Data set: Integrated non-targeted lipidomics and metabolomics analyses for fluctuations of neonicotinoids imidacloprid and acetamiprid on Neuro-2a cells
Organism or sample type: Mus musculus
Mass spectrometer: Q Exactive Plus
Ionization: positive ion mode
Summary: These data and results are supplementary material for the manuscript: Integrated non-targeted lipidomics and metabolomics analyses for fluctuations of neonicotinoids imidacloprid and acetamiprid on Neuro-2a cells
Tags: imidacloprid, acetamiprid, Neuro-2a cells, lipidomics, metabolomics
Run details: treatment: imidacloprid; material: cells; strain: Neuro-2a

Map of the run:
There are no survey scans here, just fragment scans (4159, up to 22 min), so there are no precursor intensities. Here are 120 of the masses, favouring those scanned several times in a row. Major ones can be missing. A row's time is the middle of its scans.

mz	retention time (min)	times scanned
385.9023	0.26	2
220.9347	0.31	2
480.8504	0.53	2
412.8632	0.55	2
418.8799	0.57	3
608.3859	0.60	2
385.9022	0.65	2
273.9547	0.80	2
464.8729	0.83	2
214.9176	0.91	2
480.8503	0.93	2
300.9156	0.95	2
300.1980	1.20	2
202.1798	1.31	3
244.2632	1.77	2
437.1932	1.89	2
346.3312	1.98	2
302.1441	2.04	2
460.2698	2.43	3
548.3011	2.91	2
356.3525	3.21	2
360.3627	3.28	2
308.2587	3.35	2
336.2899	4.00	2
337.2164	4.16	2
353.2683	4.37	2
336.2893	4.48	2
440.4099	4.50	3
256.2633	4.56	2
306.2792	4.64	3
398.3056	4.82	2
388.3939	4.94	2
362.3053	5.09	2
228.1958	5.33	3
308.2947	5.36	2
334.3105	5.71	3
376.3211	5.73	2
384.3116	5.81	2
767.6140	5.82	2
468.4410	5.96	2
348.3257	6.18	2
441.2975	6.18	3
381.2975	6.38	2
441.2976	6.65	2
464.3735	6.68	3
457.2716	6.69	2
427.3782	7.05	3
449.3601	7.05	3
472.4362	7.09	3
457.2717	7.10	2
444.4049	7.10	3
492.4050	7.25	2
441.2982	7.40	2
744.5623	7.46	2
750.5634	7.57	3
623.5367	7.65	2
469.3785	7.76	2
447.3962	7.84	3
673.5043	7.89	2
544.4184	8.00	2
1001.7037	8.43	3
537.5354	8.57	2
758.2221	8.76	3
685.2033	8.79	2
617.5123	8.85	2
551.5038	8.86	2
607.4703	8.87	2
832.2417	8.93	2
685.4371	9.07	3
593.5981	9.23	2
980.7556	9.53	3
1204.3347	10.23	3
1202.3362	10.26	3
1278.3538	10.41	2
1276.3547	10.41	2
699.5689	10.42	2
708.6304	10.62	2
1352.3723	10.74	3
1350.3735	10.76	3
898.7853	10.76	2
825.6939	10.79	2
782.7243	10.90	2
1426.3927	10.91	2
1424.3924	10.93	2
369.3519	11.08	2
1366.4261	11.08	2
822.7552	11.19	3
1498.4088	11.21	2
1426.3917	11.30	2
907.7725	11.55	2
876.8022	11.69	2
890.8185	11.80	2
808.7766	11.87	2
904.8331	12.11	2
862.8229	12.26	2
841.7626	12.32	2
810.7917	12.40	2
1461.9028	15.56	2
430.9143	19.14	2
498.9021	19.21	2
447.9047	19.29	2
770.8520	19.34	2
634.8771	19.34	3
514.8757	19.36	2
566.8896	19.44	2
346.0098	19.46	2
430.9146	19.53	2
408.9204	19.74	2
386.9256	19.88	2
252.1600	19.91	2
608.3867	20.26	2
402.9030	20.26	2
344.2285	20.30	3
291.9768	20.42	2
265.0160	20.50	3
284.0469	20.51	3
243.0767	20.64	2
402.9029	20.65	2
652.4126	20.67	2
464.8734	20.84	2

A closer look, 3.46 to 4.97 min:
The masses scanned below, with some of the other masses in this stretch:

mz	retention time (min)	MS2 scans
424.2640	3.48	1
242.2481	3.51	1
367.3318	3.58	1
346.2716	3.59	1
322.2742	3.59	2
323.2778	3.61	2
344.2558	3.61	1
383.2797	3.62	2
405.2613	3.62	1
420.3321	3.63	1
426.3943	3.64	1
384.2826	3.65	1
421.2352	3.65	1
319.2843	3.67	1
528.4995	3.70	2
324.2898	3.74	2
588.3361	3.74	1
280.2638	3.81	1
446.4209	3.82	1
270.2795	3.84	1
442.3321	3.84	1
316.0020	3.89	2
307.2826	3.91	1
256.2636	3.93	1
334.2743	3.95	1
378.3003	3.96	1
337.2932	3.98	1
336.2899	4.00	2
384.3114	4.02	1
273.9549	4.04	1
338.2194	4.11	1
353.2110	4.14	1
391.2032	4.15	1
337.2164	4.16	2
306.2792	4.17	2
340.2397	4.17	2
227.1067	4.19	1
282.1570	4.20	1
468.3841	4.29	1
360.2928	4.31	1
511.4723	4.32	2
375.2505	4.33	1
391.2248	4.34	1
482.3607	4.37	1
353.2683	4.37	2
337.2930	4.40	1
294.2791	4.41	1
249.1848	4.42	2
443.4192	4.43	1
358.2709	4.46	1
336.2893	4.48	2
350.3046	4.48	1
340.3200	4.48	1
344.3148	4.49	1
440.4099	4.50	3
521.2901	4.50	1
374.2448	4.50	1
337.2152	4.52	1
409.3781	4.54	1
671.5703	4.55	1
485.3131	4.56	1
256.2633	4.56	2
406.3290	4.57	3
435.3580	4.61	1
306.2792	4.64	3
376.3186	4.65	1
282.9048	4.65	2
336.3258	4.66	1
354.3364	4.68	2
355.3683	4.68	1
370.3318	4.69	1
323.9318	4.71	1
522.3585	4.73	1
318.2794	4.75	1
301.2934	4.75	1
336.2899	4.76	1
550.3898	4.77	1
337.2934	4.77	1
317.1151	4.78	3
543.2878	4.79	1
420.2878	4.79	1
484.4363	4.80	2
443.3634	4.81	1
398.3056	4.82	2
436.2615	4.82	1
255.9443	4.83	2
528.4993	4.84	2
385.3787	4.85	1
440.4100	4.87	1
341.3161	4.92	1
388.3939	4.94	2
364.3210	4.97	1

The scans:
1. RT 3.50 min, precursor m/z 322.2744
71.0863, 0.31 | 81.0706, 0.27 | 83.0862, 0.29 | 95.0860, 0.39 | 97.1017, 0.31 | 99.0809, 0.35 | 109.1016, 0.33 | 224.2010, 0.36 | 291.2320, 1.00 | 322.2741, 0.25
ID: Likely formula C20H35NO2 ([M+H]+, ion C20H36NO2+). Likely class: Fatty Acyls.
Ranked candidates for C20H35NO2 [M+H]+: 0.10 CCCCCc1cc(C)c(CCCCCCCCC(=O)NC)o1 (in silico); 0.90 none of these
Peak assignments: 71.0863 C5H11+; 81.0706 C6H9+; 83.0862 C6H11+; 95.0860 C7H11+; 97.1017 C7H13+; 99.0809 C6H11O+; 109.1016 C8H13+; 224.2010 C14H26NO+ (C6H10O lost); 291.2320 C19H31O2+ (CH5N lost); 322.2741 C20H36NO2+ precursor

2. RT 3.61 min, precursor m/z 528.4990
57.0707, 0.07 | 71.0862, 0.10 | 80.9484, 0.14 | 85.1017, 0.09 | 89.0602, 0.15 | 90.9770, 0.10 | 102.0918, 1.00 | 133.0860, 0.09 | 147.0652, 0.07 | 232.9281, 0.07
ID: Ion formula C32H66NO4+; adduct and structure open. Another ion of the same compound would help confirm this.
Peak assignments: 57.0707 C4H9+; 71.0862 C5H11+; 85.1017 C6H13+; 147.0652 C6H11O4+

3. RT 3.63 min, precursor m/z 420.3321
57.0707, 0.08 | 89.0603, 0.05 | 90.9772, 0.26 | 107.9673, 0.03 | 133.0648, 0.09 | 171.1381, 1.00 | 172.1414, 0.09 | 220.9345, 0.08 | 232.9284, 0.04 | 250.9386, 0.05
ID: Likely Triethylene glycol bis(2-ethylhexanoate), CCCCC(CC)C(=O)OCCOCCOCCOC(=O)C(CC)CCCC or a close isomer (C22H42O6, [M+NH4]+).
Ranked candidates for C22H42O6 [M+NH4]+: 0.47 Triethylene glycol bis(2-ethylhexanoate), CCCCC(CC)C(=O)OCCOCCOCCOC(=O)C(CC)CCCC; 0.03 CCCC(CCC)C(=O)OCCOCCOCCOC(=O)C(CCC)CCC (in silico); 0.50 none of these
Peak assignments: 57.0707 C4H9+; 133.0648 C9H9O+; 171.1381 C10H19O2+

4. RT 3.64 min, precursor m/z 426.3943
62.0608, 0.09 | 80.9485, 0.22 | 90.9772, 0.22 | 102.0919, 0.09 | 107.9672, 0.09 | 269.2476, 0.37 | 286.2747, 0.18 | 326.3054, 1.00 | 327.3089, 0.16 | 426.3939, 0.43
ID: Best ion formula, uncertain: C26H52NO3+.
Peak assignments: 62.0608 C2H8NO+; 102.0919 C5H12NO+; 269.2476 C17H33O2+ (C9H19NO lost); 286.2747 C17H36NO2+ (C9H16O lost); 326.3054 C20H40NO2+ (C6H12O lost); 426.3939 C26H52NO3+ precursor

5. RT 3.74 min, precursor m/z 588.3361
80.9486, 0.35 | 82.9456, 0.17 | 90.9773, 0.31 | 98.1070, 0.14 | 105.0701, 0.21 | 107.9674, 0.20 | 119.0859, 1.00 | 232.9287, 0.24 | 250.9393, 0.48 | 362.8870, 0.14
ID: Fragments with one fitting formula: 119.0859 C9H11+, 105.0701 C8H9+. No confident formula. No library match.

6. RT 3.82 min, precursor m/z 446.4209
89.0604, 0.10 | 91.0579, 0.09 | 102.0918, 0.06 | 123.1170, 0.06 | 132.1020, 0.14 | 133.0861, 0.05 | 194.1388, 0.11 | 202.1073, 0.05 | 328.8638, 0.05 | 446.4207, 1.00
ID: Fragments with one fitting formula: 102.0918 C5H12NO+, 89.0604 C4H9O2+. Commonly read as 89.0604 (polyethylene glycol unit), though other structures fit. No confident formula. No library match.

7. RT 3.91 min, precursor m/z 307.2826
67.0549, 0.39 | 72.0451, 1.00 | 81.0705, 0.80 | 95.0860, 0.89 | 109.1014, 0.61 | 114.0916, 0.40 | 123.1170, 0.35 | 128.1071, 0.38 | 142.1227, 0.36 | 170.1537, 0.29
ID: A weak lead: FA 18:3 amide of dimethylamine, C20H35NO, [M+H]+. The selected precursor is its M+1 isotope peak.

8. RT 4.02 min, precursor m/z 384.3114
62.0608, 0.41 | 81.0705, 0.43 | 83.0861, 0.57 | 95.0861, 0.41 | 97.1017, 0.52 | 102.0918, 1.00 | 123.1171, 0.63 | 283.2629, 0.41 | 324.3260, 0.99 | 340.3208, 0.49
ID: Ranked ion formulas (unconfirmed): C22H42NO4+ 0.81. Top candidate: [M+H]+ of C22H41NO4. Under C22H42NO4+: fragment formulas: 340.3208 C21H42NO2+, 283.2629 C18H35O2+, 102.0918 C5H12NO+, 97.1017 C7H13+, 95.0861 C7H11+, 83.0861 C6H11+, 81.0705 C6H9+, 62.0608 C2H8NO+. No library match.

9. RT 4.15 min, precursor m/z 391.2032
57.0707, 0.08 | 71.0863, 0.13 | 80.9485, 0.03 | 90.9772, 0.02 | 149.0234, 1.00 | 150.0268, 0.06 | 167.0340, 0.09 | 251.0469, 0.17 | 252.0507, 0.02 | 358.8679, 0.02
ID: Best ion formula, uncertain: C22H32O4P+. The call may need more than this one scan.

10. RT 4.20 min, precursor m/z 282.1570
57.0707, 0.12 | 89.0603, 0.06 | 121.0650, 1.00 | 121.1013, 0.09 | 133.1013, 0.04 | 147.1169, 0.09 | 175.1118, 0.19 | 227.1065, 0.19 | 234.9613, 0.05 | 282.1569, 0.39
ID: Fragments with one fitting formula: 147.1169 C11H15+, 121.1013 C9H13+, 121.0650 C8H9O+, 89.0603 C4H9O2+, 57.0707 C4H9+. No confident formula. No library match.

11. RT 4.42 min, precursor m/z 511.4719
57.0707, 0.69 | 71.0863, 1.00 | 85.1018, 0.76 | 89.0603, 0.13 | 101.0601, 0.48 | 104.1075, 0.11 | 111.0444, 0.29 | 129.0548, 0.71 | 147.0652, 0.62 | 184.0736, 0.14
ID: Ion formula C32H63O4+; adduct and structure open. Likely class: Fatty Acyls. A better scan would help confirm this.
Peak assignments: 57.0707 C4H9+; 71.0863 C5H11+; 85.1018 C6H13+; 101.0601 C5H9O2+; 111.0444 C6H7O2+; 129.0548 C6H9O3+; 147.0652 C6H11O4+

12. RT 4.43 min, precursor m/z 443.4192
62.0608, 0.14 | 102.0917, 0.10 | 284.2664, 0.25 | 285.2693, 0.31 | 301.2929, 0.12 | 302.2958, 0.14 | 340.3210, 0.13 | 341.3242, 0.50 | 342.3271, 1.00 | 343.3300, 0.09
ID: Fragments with one fitting formula: 102.0917 C5H12NO+, 62.0608 C2H8NO+. No confident formula. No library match.

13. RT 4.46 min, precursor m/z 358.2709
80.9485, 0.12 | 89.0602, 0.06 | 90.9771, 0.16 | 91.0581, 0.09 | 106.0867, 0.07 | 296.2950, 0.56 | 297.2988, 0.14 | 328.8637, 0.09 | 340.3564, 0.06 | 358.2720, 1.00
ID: Best ion formula, uncertain: C21H37NNaO2+. Another ion of the same compound would help confirm this.

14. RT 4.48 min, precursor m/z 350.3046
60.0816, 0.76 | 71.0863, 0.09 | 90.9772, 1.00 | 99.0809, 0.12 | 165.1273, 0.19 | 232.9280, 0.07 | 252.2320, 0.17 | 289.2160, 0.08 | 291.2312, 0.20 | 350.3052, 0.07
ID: Best ion formula, uncertain: C22H40NO2+. The call may need more than this one scan.
Peak assignments: 60.0816 C3H10N+; 71.0863 C5H11+; 99.0809 C6H11O+; 165.1273 C11H17O+ (C11H23NO lost); 252.2320 C16H30NO+ (C6H10O lost); 350.3052 C22H40NO2+ precursor

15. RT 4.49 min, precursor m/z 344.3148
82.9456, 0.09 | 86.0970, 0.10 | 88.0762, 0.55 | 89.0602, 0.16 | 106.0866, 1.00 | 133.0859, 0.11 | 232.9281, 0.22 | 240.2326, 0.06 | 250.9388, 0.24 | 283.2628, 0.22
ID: [M+H]+ of C20H41NO3; a weak lead is N,N-bis(2-hydroxyethyl)hexadecanamide, CCCCCCCCCCCCCCCC(=O)N(CCO)CCO or something close to it. Likely class: Fatty Acyls.
Peak assignments: 86.0970 C5H12N+; 88.0762 C4H10NO+; 106.0866 C4H12NO2+; 240.2326 C15H30NO+ (C5H12O2 lost)

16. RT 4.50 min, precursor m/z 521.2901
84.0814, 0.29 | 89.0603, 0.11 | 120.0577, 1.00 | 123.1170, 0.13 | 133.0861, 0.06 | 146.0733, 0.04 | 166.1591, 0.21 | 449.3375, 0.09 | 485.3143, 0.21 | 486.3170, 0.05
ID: Neutral losses: HCl to 485.3143. Fragments with one fitting formula: 166.1591 C11H20N+, 89.0603 C4H9O2+, 84.0814 C5H10N+. Commonly read as 84.0814 (lysine or pipecolate immonium), though other structures fit. No confident formula. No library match.

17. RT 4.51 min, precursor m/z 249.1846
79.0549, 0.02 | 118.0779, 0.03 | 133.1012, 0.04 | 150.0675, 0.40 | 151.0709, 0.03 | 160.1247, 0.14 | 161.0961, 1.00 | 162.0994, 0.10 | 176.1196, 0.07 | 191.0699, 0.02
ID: Likely formula C16H24O2 ([M+H]+, ion C16H25O2+).
Peak assignments: 133.1012 C10H13+ (C6H12O2 lost); 150.0675 C9H10O2+•; 160.1247 C12H16+•; 161.0961 C11H13O+ (C5H12O lost)

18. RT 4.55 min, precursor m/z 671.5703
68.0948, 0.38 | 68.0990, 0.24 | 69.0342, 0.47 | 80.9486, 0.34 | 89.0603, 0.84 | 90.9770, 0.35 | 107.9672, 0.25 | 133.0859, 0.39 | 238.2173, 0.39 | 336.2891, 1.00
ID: The ion at 336.2891 would be the monomer if this is a proton-bound dimer. Fragments with one fitting formula: 89.0603 C4H9O2+, 69.0342 C4H5O+. Commonly read as 89.0603 (polyethylene glycol unit), though other structures fit. No confident formula. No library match.

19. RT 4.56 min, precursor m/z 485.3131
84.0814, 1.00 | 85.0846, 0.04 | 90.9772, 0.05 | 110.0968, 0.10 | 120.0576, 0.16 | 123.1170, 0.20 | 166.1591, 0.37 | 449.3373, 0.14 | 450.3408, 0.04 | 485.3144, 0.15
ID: Neutral losses: HCl to 449.3373. Fragments with one fitting formula: 166.1591 C11H20N+, 110.0968 C7H12N+, 84.0814 C5H10N+. Commonly read as 84.0814 (lysine or pipecolate immonium), though other structures fit. No confident formula. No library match.

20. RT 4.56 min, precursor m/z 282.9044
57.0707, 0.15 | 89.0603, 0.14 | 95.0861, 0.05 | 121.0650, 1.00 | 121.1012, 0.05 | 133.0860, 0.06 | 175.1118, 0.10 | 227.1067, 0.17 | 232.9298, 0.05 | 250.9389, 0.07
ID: Fragments with one fitting formula: 57.0707 C4H9+. No confident formula. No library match.

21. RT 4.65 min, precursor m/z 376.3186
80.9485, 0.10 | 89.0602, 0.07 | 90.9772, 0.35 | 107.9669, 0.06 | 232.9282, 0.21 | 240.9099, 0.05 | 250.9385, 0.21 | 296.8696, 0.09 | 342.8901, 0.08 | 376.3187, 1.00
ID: Best ion formula, uncertain: C22H43NNaO2+. Another ion of the same compound would help confirm this.

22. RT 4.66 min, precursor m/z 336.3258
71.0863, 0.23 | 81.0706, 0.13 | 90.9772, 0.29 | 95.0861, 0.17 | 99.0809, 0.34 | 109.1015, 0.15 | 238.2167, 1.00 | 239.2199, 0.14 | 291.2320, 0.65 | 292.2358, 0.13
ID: Likely formula C22H41NO ([M+H]+, ion C22H42NO+).
Peak assignments: 71.0863 C5H11+; 81.0706 C6H9+; 95.0861 C7H11+; 99.0809 C6H11O+; 109.1015 C8H13+; 238.2167 C15H28NO+ (C7H14 lost)

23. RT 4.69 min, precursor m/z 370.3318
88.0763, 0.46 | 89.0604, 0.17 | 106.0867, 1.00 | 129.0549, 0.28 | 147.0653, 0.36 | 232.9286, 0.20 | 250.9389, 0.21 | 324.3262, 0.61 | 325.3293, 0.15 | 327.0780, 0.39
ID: Probably FA 18:1 amide of diethanolamine, C22H43NO3, as [M+H]+.
Peak assignments: 88.0763 C4H10NO+; 106.0867 C4H12NO2+; 129.0549 C6H9O3+; 324.3262 C21H42NO+ (CH2O2 lost)

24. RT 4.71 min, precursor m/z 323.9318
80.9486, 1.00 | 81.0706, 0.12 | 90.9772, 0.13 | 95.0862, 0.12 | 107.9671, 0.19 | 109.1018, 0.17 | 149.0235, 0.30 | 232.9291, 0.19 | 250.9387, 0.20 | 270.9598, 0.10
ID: Reads as inorganic or metal-containing ion. A better scan would help confirm this.

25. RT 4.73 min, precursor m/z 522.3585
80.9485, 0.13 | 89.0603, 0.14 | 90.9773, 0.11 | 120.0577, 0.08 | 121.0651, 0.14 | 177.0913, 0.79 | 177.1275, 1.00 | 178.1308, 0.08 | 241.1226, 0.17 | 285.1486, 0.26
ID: Best ion formula, uncertain: C33H48NO4+. A better scan would help confirm this.
Ranked candidates for C33H44O4 [M+NH4]+: 0.12 Cc1cc(Cc2cc(C)cc(C(C)(C)C)c2O)c(OCCO)c(Cc2cc(C)cc(C(C)(C)C)c2O)c1 (in silico); 0.88 none of these
Peak assignments: 121.0651 C8H9O+; 177.0913 C11H13O2+; 177.1275 C12H17O+; 241.1226 C16H17O2+; 285.1486 C18H21O3+

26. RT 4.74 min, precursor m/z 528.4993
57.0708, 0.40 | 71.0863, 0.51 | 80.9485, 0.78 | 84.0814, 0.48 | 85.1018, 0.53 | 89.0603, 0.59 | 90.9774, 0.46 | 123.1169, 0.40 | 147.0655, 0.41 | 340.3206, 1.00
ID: Best ion formula, uncertain: C32H66NO4+.
Peak assignments: 57.0708 C4H9+; 71.0863 C5H11+; 85.1018 C6H13+; 147.0655 C6H11O4+; 340.3206 C21H42NO2+ (C11H24O2 lost)

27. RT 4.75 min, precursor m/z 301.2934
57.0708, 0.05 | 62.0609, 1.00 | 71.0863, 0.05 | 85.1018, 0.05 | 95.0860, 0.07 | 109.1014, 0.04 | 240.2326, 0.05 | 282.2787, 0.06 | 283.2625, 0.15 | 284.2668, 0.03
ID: Likely Palmitoylethanolamide, CCCCCCCCCCCCCCCC(=O)NCCO or a close isomer (C18H37NO2, [M+H]+). Likely class: Organonitrogen compounds. The selected precursor is its M+1 isotope peak.

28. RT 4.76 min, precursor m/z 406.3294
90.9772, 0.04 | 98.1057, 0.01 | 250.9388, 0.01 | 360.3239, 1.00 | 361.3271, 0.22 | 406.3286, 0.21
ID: Ion formula C23H45NNaO3+; adduct and structure open. A better scan would help confirm this.
Ranked candidates for C23H45NO3 [M+Na]+: 0.21 Serinolamide A, CCCCCCCCCCCCCC=CCCC(=O)N(C)C(CO)COC; 0.03 11-(dodecanoylamino)undecanoic acid, CCCCCCCCCCCC(=O)NCCCCCCCCCCC(=O)O; 0.76 none of these
Peak assignments: 360.3239 C22H43NNaO+ (CH2O2 lost); 406.3286 C23H45NNaO3+ precursor

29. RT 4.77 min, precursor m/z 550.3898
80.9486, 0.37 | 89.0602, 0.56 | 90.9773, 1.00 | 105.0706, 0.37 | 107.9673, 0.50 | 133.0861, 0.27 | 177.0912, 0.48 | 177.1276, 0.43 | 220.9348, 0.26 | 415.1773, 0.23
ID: Fragments with one fitting formula: 105.0706 C8H9+, 89.0602 C4H9O2+. Commonly read as 89.0602 (polyethylene glycol unit), though other structures fit. No confident formula. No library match.

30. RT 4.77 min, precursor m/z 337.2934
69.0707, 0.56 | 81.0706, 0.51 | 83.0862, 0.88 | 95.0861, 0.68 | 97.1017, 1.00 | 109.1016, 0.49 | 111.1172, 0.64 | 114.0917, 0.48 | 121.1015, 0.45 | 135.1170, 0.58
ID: Fragments with one fitting formula: 135.1170 C10H15+, 121.1015 C9H13+, 114.0917 C6H12NO+, 111.1172 C8H15+, 109.1016 C8H13+, 97.1017 C7H13+, 95.0861 C7H11+, 83.0862 C6H11+, 81.0706 C6H9+, 69.0707 C5H9+. No confident formula. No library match.

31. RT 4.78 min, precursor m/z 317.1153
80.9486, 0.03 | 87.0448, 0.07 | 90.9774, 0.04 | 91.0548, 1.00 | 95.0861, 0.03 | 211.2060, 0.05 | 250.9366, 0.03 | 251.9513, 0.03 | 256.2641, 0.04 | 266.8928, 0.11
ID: Fragments with one fitting formula: 91.0548 C7H7+, 87.0448 C4H7O2+. Commonly read as 91.0548 (benzyl or tropylium), though other structures fit. No confident formula. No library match.

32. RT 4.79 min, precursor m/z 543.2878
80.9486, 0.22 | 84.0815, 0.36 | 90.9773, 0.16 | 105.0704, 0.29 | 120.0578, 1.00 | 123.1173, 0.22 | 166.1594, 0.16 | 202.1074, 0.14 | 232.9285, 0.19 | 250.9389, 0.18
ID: Fragments with one fitting formula: 166.1594 C11H20N+, 105.0704 C8H9+, 84.0815 C5H10N+. Commonly read as 84.0815 (lysine or pipecolate immonium), though other structures fit. No confident formula. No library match.

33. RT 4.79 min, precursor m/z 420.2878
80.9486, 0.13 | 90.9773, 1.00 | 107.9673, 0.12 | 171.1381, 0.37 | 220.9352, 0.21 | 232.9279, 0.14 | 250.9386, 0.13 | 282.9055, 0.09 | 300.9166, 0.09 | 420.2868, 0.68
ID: Ion formula C26H39NNaO2+; adduct and structure open. Another ion of the same compound would help confirm this. Some main peaks are unassigned, so the spectrum may be mixed.

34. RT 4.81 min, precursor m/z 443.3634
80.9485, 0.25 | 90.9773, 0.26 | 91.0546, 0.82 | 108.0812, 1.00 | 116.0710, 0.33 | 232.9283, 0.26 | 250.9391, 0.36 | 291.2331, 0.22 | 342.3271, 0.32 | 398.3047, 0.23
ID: Fragments with one fitting formula: 116.0710 C5H10NO2+, 108.0812 C7H10N+, 91.0546 C7H7+. Commonly read as 91.0546 (benzyl or tropylium), though other structures fit. No confident formula. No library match.

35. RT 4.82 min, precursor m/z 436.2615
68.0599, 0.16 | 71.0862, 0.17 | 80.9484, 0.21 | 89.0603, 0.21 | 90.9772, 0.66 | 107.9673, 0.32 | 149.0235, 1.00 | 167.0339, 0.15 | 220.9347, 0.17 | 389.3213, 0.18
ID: Fragments with one fitting formula: 89.0603 C4H9O2+, 71.0862 C5H11+. Commonly read as 89.0603 (polyethylene glycol unit), though other structures fit. No confident formula. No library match.

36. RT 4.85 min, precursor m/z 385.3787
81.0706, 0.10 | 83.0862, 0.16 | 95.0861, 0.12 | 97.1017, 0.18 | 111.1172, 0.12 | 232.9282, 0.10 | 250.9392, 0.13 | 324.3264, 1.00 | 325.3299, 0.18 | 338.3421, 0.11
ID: Fragments with one fitting formula: 111.1172 C8H15+, 97.1017 C7H13+, 95.0861 C7H11+, 83.0862 C6H11+, 81.0706 C6H9+. Ranked ion formulas (unconfirmed): C23H49N2O2+ 0.46. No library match.

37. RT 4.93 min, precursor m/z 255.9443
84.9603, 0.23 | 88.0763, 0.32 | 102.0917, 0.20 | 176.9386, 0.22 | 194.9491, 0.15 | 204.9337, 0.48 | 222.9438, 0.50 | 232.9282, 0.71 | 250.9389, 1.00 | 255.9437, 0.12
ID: Reads as inorganic or metal-containing ion.

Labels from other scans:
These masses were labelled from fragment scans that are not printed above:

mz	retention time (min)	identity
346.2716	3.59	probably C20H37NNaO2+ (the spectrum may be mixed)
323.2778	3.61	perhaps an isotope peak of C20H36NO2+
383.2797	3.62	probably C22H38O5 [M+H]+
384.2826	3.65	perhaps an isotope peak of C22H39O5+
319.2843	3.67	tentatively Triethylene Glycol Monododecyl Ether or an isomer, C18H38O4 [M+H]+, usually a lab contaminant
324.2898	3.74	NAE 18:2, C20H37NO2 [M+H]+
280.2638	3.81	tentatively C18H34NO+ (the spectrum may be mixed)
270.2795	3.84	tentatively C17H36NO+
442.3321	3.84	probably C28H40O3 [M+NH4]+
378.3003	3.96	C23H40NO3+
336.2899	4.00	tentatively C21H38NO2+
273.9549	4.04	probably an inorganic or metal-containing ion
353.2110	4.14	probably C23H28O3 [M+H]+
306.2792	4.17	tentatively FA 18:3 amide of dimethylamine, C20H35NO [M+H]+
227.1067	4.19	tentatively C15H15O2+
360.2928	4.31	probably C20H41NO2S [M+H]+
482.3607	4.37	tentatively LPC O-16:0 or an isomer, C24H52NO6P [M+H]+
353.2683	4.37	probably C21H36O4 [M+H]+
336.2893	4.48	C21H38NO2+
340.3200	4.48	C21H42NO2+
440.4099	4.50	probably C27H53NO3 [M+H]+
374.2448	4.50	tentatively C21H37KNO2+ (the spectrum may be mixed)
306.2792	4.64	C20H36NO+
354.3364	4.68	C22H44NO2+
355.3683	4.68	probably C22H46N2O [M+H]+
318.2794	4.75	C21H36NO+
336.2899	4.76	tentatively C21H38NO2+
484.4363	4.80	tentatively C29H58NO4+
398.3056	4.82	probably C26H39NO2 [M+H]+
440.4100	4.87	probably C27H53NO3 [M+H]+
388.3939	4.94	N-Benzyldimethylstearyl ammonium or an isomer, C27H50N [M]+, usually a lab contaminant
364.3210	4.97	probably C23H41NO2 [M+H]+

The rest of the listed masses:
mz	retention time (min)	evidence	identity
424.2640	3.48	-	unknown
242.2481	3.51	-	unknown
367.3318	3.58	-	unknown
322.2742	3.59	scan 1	probably C20H35NO2 [M+H]+
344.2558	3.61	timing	probably [M+Na]+ of the molecule that gives 322.2742 (C20H35NO2)
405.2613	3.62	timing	probably [M+Na]+ of the molecule that gives 383.2797 (C22H38O5)
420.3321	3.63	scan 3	likely Triethylene glycol bis(2-ethylhexanoate) or an isomer, C22H42O6 [M+NH4]+, usually a lab contaminant
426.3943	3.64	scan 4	tentatively C26H52NO3+
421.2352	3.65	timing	probably [M+K]+ of the molecule that gives 383.2797 (C22H38O5)
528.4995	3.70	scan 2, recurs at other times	probably C32H66NO4+ (perhaps background, or a peak's tail)
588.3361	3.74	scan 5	unknown
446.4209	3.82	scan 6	unknown
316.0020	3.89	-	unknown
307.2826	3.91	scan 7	perhaps an isotope peak of C20H36NO+
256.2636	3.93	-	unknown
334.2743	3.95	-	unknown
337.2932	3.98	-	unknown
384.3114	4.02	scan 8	unknown
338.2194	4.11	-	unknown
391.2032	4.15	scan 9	tentatively C22H32O4P+
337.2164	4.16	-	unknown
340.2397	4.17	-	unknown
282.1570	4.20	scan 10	unknown
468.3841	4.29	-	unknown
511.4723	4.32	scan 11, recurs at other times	probably C32H63O4+ (perhaps background, or a peak's tail)
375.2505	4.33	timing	probably [M+Na]+ of the molecule that gives 353.2683 (C21H36O4)
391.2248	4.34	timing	probably [M+K]+ of the molecule that gives 353.2683 (C21H36O4)
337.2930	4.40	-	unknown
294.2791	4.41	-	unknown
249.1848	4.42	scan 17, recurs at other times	probably C16H24O2 [M+H]+ (perhaps background, or a peak's tail)
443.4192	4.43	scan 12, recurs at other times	unknown (perhaps background, or a peak's tail)
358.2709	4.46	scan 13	tentatively C21H37NNaO2+
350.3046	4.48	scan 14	tentatively C22H40NO2+
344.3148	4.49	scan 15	tentatively N,N-bis(2-hydroxyethyl)hexadecanamide or an isomer, C20H41NO3 [M+H]+, usually a lab contaminant
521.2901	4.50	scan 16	unknown
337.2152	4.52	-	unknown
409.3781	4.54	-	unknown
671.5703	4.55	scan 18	unknown
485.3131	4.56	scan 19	unknown
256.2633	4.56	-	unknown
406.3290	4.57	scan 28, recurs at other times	probably C23H45NNaO3+ (perhaps background, or a peak's tail)
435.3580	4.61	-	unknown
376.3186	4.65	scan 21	tentatively C22H43NNaO2+
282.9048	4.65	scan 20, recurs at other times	unknown (perhaps background, or a peak's tail)
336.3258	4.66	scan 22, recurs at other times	probably C22H41NO [M+H]+ (perhaps background, or a peak's tail)
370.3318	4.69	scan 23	likely FA 18:1 amide of diethanolamine, C22H43NO3 [M+H]+, usually a lab contaminant
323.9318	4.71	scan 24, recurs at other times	probably an inorganic or metal-containing ion (perhaps background, or a peak's tail)
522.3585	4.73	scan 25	tentatively C33H48NO4+
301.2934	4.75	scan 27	perhaps an isotope peak of C18H38NO2+
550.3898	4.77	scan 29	unknown
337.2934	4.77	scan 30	unknown
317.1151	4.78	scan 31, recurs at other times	unknown (perhaps background, or a peak's tail)
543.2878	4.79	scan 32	unknown
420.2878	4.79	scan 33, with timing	probably [M+Na]+ of the molecule that gives 398.3056 (C26H39NO2)
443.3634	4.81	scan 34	unknown
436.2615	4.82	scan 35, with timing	probably [M+K]+ of the molecule that gives 398.3056 (C26H39NO2)
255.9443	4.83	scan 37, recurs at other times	probably an inorganic or metal-containing ion (perhaps background, or a peak's tail)
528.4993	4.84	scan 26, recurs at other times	tentatively C32H66NO4+ (perhaps background, or a peak's tail)
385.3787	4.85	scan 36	unknown
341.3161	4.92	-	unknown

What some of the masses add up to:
- At 3.59 min, 2 masses probably come from one molecule, C20H35NO2: 322.2742 [M+H]+ and 344.2558 [M+Na]+.
- At 3.62 min, 3 masses probably come from one molecule, C22H38O5: 383.2797 [M+H]+, 405.2613 [M+Na]+ and 421.2352 [M+K]+.
- At 4.37 min, 3 masses probably come from one molecule, C21H36O4: 353.2683 [M+H]+, 375.2505 [M+Na]+ and 391.2248 [M+K]+.
- At 4.82 min, 3 masses probably come from one molecule, C26H39NO2: 398.3056 [M+H]+, 420.2878 [M+Na]+ and 436.2615 [M+K]+.